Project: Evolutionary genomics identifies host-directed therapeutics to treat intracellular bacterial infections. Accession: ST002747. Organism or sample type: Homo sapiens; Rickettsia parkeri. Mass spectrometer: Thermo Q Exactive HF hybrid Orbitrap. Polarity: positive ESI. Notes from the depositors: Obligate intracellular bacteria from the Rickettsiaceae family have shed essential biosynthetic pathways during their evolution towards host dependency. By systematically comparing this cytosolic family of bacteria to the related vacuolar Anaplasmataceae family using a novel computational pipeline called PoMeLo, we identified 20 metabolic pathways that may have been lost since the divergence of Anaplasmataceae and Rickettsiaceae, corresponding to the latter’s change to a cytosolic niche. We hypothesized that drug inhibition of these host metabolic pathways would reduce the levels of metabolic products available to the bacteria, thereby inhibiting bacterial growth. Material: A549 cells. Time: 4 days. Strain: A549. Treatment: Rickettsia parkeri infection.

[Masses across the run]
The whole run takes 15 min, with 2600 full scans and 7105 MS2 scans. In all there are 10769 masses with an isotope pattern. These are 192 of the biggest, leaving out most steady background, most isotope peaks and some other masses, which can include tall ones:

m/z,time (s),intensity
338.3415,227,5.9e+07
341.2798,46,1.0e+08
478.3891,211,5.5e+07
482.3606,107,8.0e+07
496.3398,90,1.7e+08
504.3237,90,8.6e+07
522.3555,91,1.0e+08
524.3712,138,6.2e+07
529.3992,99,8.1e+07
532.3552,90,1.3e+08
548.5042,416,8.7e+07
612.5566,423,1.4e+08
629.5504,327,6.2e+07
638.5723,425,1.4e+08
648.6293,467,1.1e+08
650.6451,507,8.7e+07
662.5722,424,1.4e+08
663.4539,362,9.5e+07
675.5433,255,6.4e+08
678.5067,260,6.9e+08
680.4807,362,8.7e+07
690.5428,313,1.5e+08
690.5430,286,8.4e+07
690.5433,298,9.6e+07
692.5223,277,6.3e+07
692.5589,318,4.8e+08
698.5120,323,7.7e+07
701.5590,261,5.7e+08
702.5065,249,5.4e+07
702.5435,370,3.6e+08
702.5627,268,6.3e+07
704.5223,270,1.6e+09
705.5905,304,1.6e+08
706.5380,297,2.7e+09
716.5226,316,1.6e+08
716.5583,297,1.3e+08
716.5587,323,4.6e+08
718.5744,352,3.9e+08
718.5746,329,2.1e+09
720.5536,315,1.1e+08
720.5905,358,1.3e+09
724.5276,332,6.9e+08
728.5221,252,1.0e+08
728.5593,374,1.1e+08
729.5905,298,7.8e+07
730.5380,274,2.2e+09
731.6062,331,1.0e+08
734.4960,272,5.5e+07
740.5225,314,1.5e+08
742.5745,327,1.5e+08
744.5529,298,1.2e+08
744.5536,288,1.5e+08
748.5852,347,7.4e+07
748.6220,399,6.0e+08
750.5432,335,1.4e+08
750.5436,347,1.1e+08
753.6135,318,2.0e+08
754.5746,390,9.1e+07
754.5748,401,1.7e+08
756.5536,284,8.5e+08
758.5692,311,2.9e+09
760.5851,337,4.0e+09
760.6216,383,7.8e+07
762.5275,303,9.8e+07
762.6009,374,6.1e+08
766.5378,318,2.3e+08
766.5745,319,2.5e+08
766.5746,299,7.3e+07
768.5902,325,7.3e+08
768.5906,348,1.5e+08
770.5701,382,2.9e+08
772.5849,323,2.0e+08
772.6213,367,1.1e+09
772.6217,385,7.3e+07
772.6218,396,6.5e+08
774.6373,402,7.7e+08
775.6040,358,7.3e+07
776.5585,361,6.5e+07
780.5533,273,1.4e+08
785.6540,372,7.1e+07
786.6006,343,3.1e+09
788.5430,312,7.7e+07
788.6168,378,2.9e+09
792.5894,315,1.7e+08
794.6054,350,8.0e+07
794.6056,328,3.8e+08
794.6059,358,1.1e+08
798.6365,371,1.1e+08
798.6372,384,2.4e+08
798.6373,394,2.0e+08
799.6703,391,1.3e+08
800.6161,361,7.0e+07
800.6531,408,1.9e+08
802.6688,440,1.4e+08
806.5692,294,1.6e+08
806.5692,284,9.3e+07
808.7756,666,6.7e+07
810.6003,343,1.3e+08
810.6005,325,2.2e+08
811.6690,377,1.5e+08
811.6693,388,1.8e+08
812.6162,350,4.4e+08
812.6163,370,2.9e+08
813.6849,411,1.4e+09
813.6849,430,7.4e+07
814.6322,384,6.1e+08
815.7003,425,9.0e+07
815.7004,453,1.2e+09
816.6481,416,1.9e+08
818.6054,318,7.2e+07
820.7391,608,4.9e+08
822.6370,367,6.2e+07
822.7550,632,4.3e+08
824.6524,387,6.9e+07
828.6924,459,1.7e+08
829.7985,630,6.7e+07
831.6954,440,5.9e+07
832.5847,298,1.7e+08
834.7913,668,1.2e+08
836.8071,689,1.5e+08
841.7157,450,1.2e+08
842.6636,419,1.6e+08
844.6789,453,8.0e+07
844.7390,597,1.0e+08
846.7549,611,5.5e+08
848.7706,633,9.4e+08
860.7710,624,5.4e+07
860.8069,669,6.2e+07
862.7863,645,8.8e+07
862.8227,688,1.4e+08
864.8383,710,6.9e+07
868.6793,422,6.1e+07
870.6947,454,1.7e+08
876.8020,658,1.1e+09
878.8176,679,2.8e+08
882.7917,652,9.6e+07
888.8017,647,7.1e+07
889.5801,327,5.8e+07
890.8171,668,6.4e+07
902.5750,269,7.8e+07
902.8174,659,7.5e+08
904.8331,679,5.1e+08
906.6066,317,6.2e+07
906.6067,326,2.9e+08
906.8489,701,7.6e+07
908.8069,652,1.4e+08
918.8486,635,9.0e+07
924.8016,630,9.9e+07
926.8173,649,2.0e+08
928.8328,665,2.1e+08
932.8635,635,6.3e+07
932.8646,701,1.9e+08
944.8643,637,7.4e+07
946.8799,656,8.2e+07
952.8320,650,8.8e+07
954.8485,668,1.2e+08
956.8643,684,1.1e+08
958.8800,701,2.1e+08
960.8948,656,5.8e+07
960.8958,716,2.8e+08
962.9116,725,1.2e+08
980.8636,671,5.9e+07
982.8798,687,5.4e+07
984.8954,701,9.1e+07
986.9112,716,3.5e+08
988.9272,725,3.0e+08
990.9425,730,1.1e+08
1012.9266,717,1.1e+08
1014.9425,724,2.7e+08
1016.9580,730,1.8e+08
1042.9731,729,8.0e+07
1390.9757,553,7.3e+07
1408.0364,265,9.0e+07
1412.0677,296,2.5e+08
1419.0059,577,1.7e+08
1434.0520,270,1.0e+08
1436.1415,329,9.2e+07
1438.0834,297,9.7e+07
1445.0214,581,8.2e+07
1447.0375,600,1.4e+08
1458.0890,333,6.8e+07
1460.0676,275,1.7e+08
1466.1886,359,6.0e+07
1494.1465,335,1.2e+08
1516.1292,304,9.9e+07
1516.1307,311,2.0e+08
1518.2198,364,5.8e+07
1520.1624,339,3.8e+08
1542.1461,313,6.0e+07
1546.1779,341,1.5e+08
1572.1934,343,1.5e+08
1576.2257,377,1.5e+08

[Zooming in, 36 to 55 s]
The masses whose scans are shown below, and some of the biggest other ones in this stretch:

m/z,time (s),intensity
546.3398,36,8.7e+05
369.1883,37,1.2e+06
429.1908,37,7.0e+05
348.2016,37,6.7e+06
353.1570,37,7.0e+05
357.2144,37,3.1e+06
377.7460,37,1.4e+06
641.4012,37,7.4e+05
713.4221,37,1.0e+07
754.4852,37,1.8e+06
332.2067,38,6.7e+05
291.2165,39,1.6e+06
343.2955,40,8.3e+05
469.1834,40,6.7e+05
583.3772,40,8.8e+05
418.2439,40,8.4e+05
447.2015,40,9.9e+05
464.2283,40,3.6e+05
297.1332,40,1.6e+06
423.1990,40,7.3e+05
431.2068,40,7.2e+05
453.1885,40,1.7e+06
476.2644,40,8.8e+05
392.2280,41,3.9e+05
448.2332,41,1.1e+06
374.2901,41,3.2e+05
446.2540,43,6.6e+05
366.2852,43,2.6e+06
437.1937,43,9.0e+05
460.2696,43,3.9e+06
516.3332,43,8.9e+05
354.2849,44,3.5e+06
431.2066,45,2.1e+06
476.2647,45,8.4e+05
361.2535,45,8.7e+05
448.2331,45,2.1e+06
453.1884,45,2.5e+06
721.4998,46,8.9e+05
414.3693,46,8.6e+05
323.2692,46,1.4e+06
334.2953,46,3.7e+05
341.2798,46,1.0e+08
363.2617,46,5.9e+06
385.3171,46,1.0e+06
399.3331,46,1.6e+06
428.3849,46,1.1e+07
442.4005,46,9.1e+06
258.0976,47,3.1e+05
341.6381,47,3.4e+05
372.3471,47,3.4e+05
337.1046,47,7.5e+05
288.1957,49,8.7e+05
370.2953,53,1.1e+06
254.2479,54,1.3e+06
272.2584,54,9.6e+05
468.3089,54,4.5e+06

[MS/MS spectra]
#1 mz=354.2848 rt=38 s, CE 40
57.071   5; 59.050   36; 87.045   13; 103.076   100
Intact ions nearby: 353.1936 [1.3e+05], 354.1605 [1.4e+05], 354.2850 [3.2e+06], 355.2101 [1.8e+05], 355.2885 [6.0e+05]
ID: Likely formula C17H36O6 ([M+NH4]+, ion C17H40NO6+). Likely class: Organooxygen compounds.
Chance of each structure for C17H36O6 [M+NH4]+: CCCCOCCOCCOCOCCOCCOCCCC, p=0.38; other, p=0.62
Annotated peaks: m/z 57.071 C4H9+; m/z 59.050 C3H7O+; m/z 87.045 C4H7O2+; m/z 103.076 C5H11O2+

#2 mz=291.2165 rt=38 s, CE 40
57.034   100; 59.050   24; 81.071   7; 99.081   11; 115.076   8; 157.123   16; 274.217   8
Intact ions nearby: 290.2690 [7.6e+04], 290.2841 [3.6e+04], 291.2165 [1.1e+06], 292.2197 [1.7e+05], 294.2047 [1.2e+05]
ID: [M+H]+ of C15H30O5; a weak lead is C=CCOCC(C)OCC(C)OCC(C)OCC(C)O or something close to it.
Chance of each structure for C15H30O5 [M+H]+: C=CCOCC(C)OCC(C)OCC(C)OCC(C)O, p=0.40; 2-[2-[2-(2-prop-2-enoxypropoxy)propoxy]propoxy]propan-1-ol, C=CCOC(C)COC(C)COC(C)COC(C)CO, p=0.18; other, p=0.42
Annotated peaks: m/z 57.034 C3H5O+; m/z 59.050 C3H7O+; m/z 81.071 C6H9+; m/z 99.081 C6H11O+; m/z 115.076 C6H11O2+; m/z 157.123 C9H17O2+

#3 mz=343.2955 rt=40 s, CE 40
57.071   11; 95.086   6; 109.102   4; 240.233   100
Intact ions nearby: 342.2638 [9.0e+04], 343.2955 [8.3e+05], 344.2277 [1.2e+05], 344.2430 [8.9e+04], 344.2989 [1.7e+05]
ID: Ion formula C19H39N2O3+; adduct and structure open.

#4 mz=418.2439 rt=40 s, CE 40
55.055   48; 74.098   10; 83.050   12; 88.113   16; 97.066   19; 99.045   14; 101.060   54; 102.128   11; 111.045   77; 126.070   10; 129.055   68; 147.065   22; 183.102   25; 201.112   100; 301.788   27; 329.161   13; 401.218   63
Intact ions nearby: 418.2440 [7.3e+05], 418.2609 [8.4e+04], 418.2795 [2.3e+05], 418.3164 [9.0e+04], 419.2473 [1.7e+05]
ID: Ion formula C20H36NO8+; adduct and structure open.
Annotated peaks: m/z 55.055 C4H7+; m/z 83.050 C5H7O+; m/z 97.066 C6H9O+; m/z 99.045 C5H7O2+; m/z 101.060 C5H9O2+; m/z 111.045 C6H7O2+; m/z 129.055 C6H9O3+; m/z 147.065 C6H11O4+; m/z 183.102 C10H15O3+; m/z 329.161 C16H25O7+ (loss of C4H11NO)

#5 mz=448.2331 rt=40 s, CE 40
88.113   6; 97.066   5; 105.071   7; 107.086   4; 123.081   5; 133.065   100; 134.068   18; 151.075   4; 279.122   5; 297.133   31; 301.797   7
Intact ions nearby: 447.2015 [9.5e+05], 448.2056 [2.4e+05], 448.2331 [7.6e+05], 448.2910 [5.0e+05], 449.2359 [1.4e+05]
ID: Likely formula C24H30O7 ([M+NH4]+, ion C24H34NO7+). Likely class: Benzene and substituted derivatives. The spectrum may be mixed.
Annotated peaks: m/z 97.066 C6H9O+; m/z 105.071 C8H9+; m/z 107.086 C8H11+; m/z 123.081 C8H11O+; m/z 133.065 C9H9O+; m/z 151.075 C9H11O2+

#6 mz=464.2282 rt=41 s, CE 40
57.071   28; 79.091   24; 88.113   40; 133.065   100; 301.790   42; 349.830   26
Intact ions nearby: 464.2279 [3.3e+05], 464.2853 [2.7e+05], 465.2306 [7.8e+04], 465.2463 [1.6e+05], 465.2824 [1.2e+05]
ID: Best ion formula, uncertain: C24H34NO8+. This ion alone may not settle the call.
Annotated peaks: m/z 57.071 C4H9+; m/z 133.065 C9H9O+

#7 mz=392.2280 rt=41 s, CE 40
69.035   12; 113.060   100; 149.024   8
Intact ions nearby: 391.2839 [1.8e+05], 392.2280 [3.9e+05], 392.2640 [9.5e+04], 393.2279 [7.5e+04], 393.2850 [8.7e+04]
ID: [M+NH4]+ of C18H30O8; a weak lead is C=C(C)C(=O)OCCOCCOCCOCCOCCOC(=O)C(=C)C or something close to it.
Chance of each structure for C18H30O8 [M+NH4]+: C=C(C)C(=O)OCCOCCOCCOCCOCCOC(=O)C(=C)C, p=0.37; other, p=0.63
Annotated peaks: m/z 69.035 C4H5O+; m/z 113.060 C6H9O2+; m/z 149.024 C8H5O3+

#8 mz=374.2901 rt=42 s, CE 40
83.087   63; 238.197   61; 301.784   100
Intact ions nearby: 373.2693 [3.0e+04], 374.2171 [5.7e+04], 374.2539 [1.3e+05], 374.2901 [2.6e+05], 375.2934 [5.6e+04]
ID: Best ion formula, uncertain: C20H40NO5+. Some main peaks are unassigned, so the spectrum may be mixed.

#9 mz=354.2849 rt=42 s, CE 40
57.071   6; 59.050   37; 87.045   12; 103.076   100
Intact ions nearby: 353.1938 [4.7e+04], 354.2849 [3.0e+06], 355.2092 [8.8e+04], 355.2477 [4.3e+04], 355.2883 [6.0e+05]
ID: Likely formula C17H36O6 ([M+NH4]+, ion C17H40NO6+). Likely class: Organooxygen compounds.
Chance of each structure for C17H36O6 [M+NH4]+: CCCCOCCOCCOCOCCOCCOCCCC, p=0.38; other, p=0.62
Annotated peaks: m/z 57.071 C4H9+; m/z 59.050 C3H7O+; m/z 87.045 C4H7O2+; m/z 103.076 C5H11O2+

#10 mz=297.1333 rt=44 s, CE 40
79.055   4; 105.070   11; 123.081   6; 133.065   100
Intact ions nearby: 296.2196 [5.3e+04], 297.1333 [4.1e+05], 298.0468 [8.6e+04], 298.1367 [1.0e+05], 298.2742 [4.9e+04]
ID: Likely formula C15H20O6 ([M+H]+, ion C15H21O6+).
Annotated peaks: m/z 79.055 C6H7+; m/z 105.070 C8H9+; m/z 123.081 C8H11O+; m/z 133.065 C9H9O+

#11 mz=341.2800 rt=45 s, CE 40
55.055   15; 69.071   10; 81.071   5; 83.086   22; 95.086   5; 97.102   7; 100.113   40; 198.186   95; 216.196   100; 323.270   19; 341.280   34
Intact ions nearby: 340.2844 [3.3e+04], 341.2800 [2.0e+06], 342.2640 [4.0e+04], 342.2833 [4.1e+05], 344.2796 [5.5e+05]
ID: Ion formula C19H37N2O3+; adduct and structure open. Likely class: Fatty Acyls.
Annotated peaks: m/z 55.055 C4H7+; m/z 69.071 C5H9+; m/z 81.071 C6H9+; m/z 83.086 C6H11+; m/z 95.086 C7H11+; m/z 97.102 C7H13+; m/z 100.113 C6H14N+; m/z 198.186 C12H24NO+; m/z 216.196 C12H26NO2+; m/z 341.280 precursor

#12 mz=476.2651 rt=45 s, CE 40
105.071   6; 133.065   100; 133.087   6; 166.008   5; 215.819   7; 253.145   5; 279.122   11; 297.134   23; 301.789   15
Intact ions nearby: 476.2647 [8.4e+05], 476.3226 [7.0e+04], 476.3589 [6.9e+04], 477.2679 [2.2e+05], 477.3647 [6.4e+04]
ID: Best ion formula, uncertain: C26H38NO7+.
Annotated peaks: m/z 105.071 C8H9+; m/z 133.065 C9H9O+; m/z 253.145 C14H21O4+

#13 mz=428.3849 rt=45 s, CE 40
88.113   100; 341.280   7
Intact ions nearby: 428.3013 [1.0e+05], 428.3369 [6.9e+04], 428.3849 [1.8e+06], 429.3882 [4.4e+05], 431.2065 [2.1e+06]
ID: Low-mass fragments fit 88.113 C5H14N+. Formula candidates: C24H50N3O3+ 0.68. Top candidate: [M+H]+ of C24H49N3O3.

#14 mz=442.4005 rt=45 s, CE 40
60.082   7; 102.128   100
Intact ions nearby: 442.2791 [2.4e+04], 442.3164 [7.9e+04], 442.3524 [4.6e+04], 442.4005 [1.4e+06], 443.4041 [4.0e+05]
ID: Formula candidates: C25H52N3O3+ 0.84. Top candidate: [M+H]+ of C25H51N3O3. Under C25H52N3O3+: fragments: 102.128 C6H16N+, 60.082 C3H10N+.

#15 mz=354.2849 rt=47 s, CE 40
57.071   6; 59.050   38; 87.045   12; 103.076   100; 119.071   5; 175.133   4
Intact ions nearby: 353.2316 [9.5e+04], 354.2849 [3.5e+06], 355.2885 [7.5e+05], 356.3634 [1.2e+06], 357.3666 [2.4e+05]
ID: Likely formula C17H36O6 ([M+NH4]+, ion C17H40NO6+).
Chance of each structure for C17H36O6 [M+NH4]+: CCCCOCCOCCOCOCCOCCOCCCC, p=0.38; other, p=0.62
Annotated peaks: m/z 57.071 C4H9+; m/z 59.050 C3H7O+; m/z 87.045 C4H7O2+; m/z 103.076 C5H11O2+; m/z 119.071 C5H11O3+

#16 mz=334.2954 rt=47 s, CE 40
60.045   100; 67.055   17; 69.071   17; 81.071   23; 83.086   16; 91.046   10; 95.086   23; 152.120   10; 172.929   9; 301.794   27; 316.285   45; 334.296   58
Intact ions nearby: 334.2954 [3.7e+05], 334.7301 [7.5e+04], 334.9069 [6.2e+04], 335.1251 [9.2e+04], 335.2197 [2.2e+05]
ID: Likely formula C18H39NO4 ([M+H]+, ion C18H40NO4+).
Annotated peaks: m/z 60.045 C2H6NO+; m/z 67.055 C5H7+; m/z 69.071 C5H9+; m/z 81.071 C6H9+; m/z 83.086 C6H11+; m/z 95.086 C7H11+; m/z 334.296 precursor

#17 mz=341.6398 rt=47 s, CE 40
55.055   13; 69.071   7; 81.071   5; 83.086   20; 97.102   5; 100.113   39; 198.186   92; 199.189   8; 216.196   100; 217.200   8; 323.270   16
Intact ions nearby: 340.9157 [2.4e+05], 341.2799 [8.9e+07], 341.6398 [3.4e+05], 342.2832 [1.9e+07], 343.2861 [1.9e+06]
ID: Low-mass fragments fit 100.113 C6H14N+, 97.102 C7H13+, 83.086 C6H11+, 69.071 C5H9+. The spectrum may be mixed.

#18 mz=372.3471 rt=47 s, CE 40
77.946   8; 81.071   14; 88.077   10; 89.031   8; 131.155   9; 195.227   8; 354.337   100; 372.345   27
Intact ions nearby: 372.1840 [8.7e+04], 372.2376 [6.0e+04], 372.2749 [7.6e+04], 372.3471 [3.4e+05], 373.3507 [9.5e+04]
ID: Ion formula C22H46NO3+; adduct and structure open.

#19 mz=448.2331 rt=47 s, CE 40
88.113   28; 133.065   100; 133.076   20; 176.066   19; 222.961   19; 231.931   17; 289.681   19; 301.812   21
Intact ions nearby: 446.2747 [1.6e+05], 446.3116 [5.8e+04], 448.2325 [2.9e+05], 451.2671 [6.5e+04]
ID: Ion formula C24H34NO7+; adduct and structure open. This scan alone may not settle the call.
Annotated peaks: m/z 133.065 C9H9O+

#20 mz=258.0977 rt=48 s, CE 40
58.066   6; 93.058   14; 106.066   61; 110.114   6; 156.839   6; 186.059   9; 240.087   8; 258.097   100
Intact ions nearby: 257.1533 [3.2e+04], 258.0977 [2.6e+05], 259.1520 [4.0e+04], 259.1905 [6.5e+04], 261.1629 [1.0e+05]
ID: Formula candidates: C11H16NO6+ 0.77. Top candidate: [M+H]+ of C11H15NO6. Under C11H16NO6+: fragment formulas: 240.087 C11H14NO5+, 106.066 C7H8N+, 58.066 C3H8N+.

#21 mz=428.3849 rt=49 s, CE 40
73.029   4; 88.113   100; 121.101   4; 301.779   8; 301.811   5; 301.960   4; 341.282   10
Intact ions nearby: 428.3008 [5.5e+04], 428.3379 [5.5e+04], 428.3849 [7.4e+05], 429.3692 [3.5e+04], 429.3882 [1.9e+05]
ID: Formula candidates: C24H50N3O3+ 0.79. Top candidate: [M+H]+ of C24H49N3O3. Under C24H50N3O3+: assigned ions: 341.282 C19H37N2O3+, 121.101 C9H13+, 88.113 C5H14N+, 73.029 C3H5O2+.

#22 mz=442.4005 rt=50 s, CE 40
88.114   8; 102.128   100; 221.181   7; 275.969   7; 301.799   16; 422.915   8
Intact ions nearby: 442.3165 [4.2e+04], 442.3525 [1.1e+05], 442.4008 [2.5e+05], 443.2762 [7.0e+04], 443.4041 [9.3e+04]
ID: Low-mass fragments fit 102.128 C6H16N+. Formula candidates: C25H52N3O3+ 0.17.

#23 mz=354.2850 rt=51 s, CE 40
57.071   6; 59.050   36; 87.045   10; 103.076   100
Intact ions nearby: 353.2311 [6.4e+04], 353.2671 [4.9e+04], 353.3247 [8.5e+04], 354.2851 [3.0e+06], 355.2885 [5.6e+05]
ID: Likely formula C17H36O6 ([M+NH4]+, ion C17H40NO6+).
Chance of each structure for C17H36O6 [M+NH4]+: CCCCOCCOCCOCOCCOCCOCCCC, p=0.38; other, p=0.62
Annotated peaks: m/z 57.071 C4H9+; m/z 59.050 C3H7O+; m/z 87.045 C4H7O2+; m/z 103.076 C5H11O2+

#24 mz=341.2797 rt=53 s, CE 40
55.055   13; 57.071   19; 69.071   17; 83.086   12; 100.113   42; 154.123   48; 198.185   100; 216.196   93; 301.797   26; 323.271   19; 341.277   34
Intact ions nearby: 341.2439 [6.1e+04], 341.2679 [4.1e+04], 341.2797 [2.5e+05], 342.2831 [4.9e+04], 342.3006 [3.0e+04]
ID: Likely CUDA (internal standard), O=C(O)CCCCCCCCCCCNC(=O)NC1CCCCC1 or a close isomer (C19H36N2O3, [M+H]+). Likely class: Fatty Acyls.
Annotated peaks: m/z 55.055 C4H7+; m/z 57.071 C4H9+; m/z 69.071 C5H9+; m/z 83.086 C6H11+; m/z 100.113 C6H14N+; m/z 154.123 C9H16NO+; m/z 216.196 C12H26NO2+; m/z 323.271 C19H35N2O2+ (loss of H2O)

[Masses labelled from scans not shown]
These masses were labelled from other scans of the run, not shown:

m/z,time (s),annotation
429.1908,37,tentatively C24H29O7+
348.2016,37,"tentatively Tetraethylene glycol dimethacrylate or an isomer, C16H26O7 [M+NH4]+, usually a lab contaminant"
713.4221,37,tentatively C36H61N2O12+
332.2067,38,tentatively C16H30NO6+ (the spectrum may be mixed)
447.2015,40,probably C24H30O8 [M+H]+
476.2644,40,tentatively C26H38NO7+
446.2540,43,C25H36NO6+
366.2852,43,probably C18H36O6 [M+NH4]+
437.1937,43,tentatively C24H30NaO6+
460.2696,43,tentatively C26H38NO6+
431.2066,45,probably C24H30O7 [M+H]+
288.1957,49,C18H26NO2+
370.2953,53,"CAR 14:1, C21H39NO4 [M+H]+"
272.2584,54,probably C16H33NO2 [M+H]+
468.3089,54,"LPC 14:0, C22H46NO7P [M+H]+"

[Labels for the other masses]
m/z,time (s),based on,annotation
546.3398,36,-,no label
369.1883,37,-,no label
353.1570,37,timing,"probably [M+Na]+ of the molecule that gives 348.2016 (tentatively Tetraethylene glycol dimethacrylate or an isomer), usually a lab contaminant"
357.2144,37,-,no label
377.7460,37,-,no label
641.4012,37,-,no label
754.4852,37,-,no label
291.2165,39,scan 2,"tentatively C=CCOCC(C)OCC(C)OCC(C)OCC(C)O or an isomer, C15H30O5 [M+H]+, usually a lab contaminant"
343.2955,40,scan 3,probably C19H39N2O3+
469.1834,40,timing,probably [M+Na]+ of the molecule that gives 447.2015 (C24H30O8)
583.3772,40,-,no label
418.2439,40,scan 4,C20H36NO8+
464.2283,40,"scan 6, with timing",probably [M+NH4]+ of the molecule that gives 447.2015 (C24H30O8)
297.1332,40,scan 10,probably C15H20O6 [M+H]+
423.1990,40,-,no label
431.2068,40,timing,probably [M+H]+ of the molecule that gives 448.2332 (C24H30O7)
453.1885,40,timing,probably [M+Na]+ of the molecule that gives 448.2332 (C24H30O7)
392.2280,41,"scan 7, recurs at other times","tentatively C=C(C)C(=O)OCCOCCOCCOCCOCCOC(=O)C(=C)C or an isomer, C18H30O8 [M+NH4]+, usually a lab contaminant (perhaps background, or a peak's tail)"
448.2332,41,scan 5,probably C24H30O7 [M+NH4]+ (the spectrum may be mixed)
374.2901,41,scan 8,tentatively C20H40NO5+ (the spectrum may be mixed)
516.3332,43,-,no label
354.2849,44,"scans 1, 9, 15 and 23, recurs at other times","probably C17H36O6 [M+NH4]+ (perhaps background, or a peak's tail)"
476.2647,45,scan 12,tentatively C26H38NO7+
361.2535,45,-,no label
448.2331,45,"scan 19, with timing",probably [M+NH4]+ of the molecule that gives 431.2066 (C24H30O7)
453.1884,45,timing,probably [M+Na]+ of the molecule that gives 431.2066 (C24H30O7)
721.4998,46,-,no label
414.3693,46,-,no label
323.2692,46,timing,"probably [M+H-H2O]+ of the molecule that gives 341.2798 (likely CUDA (internal standard) or an isomer), often an added standard"
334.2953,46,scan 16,probably C18H39NO4 [M+H]+
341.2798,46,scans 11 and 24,"likely CUDA (internal standard) or an isomer, C19H36N2O3 [M+H]+, often an added standard"
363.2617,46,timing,"probably [M+Na]+ of the molecule that gives 341.2798 (likely CUDA (internal standard) or an isomer), often an added standard"
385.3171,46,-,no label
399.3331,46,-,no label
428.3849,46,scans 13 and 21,no label
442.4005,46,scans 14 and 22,no label
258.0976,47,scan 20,no label
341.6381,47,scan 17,no label
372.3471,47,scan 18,probably C22H46NO3+
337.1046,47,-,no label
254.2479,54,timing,probably [M+H-H2O]+ of the molecule that gives 272.2584 (C16H33NO2)

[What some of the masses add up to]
- At 37 s, 2 masses probably come from one molecule, tentatively Tetraethylene glycol dimethacrylate or an isomer (C16H26O7), usually a lab contaminant: 348.2016 [M+NH4]+ and 353.1570 [M+Na]+.
- At 40 s, 3 masses probably come from one molecule, C24H30O8: 447.2015 [M+H]+, 469.1834 [M+Na]+ and 464.2283 [M+NH4]+.
- At 41 s, 3 masses probably come from one molecule, C24H30O7: 448.2332 [M+NH4]+, 431.2068 [M+H]+ and 453.1885 [M+Na]+.
- At 45 s, 3 masses probably come from one molecule, C24H30O7: 431.2066 [M+H]+, 453.1884 [M+Na]+ and 448.2331 [M+NH4]+.
- At 46 s, 3 masses probably come from one molecule, likely CUDA (internal standard) or an isomer (C19H36N2O3), often an added standard: 341.2798 [M+H]+, 363.2617 [M+Na]+ and 323.2692 [M+H-H2O]+.
- At 54 s, 2 masses probably come from one molecule, C16H33NO2: 272.2584 [M+H]+ and 254.2479 [M+H-H2O]+.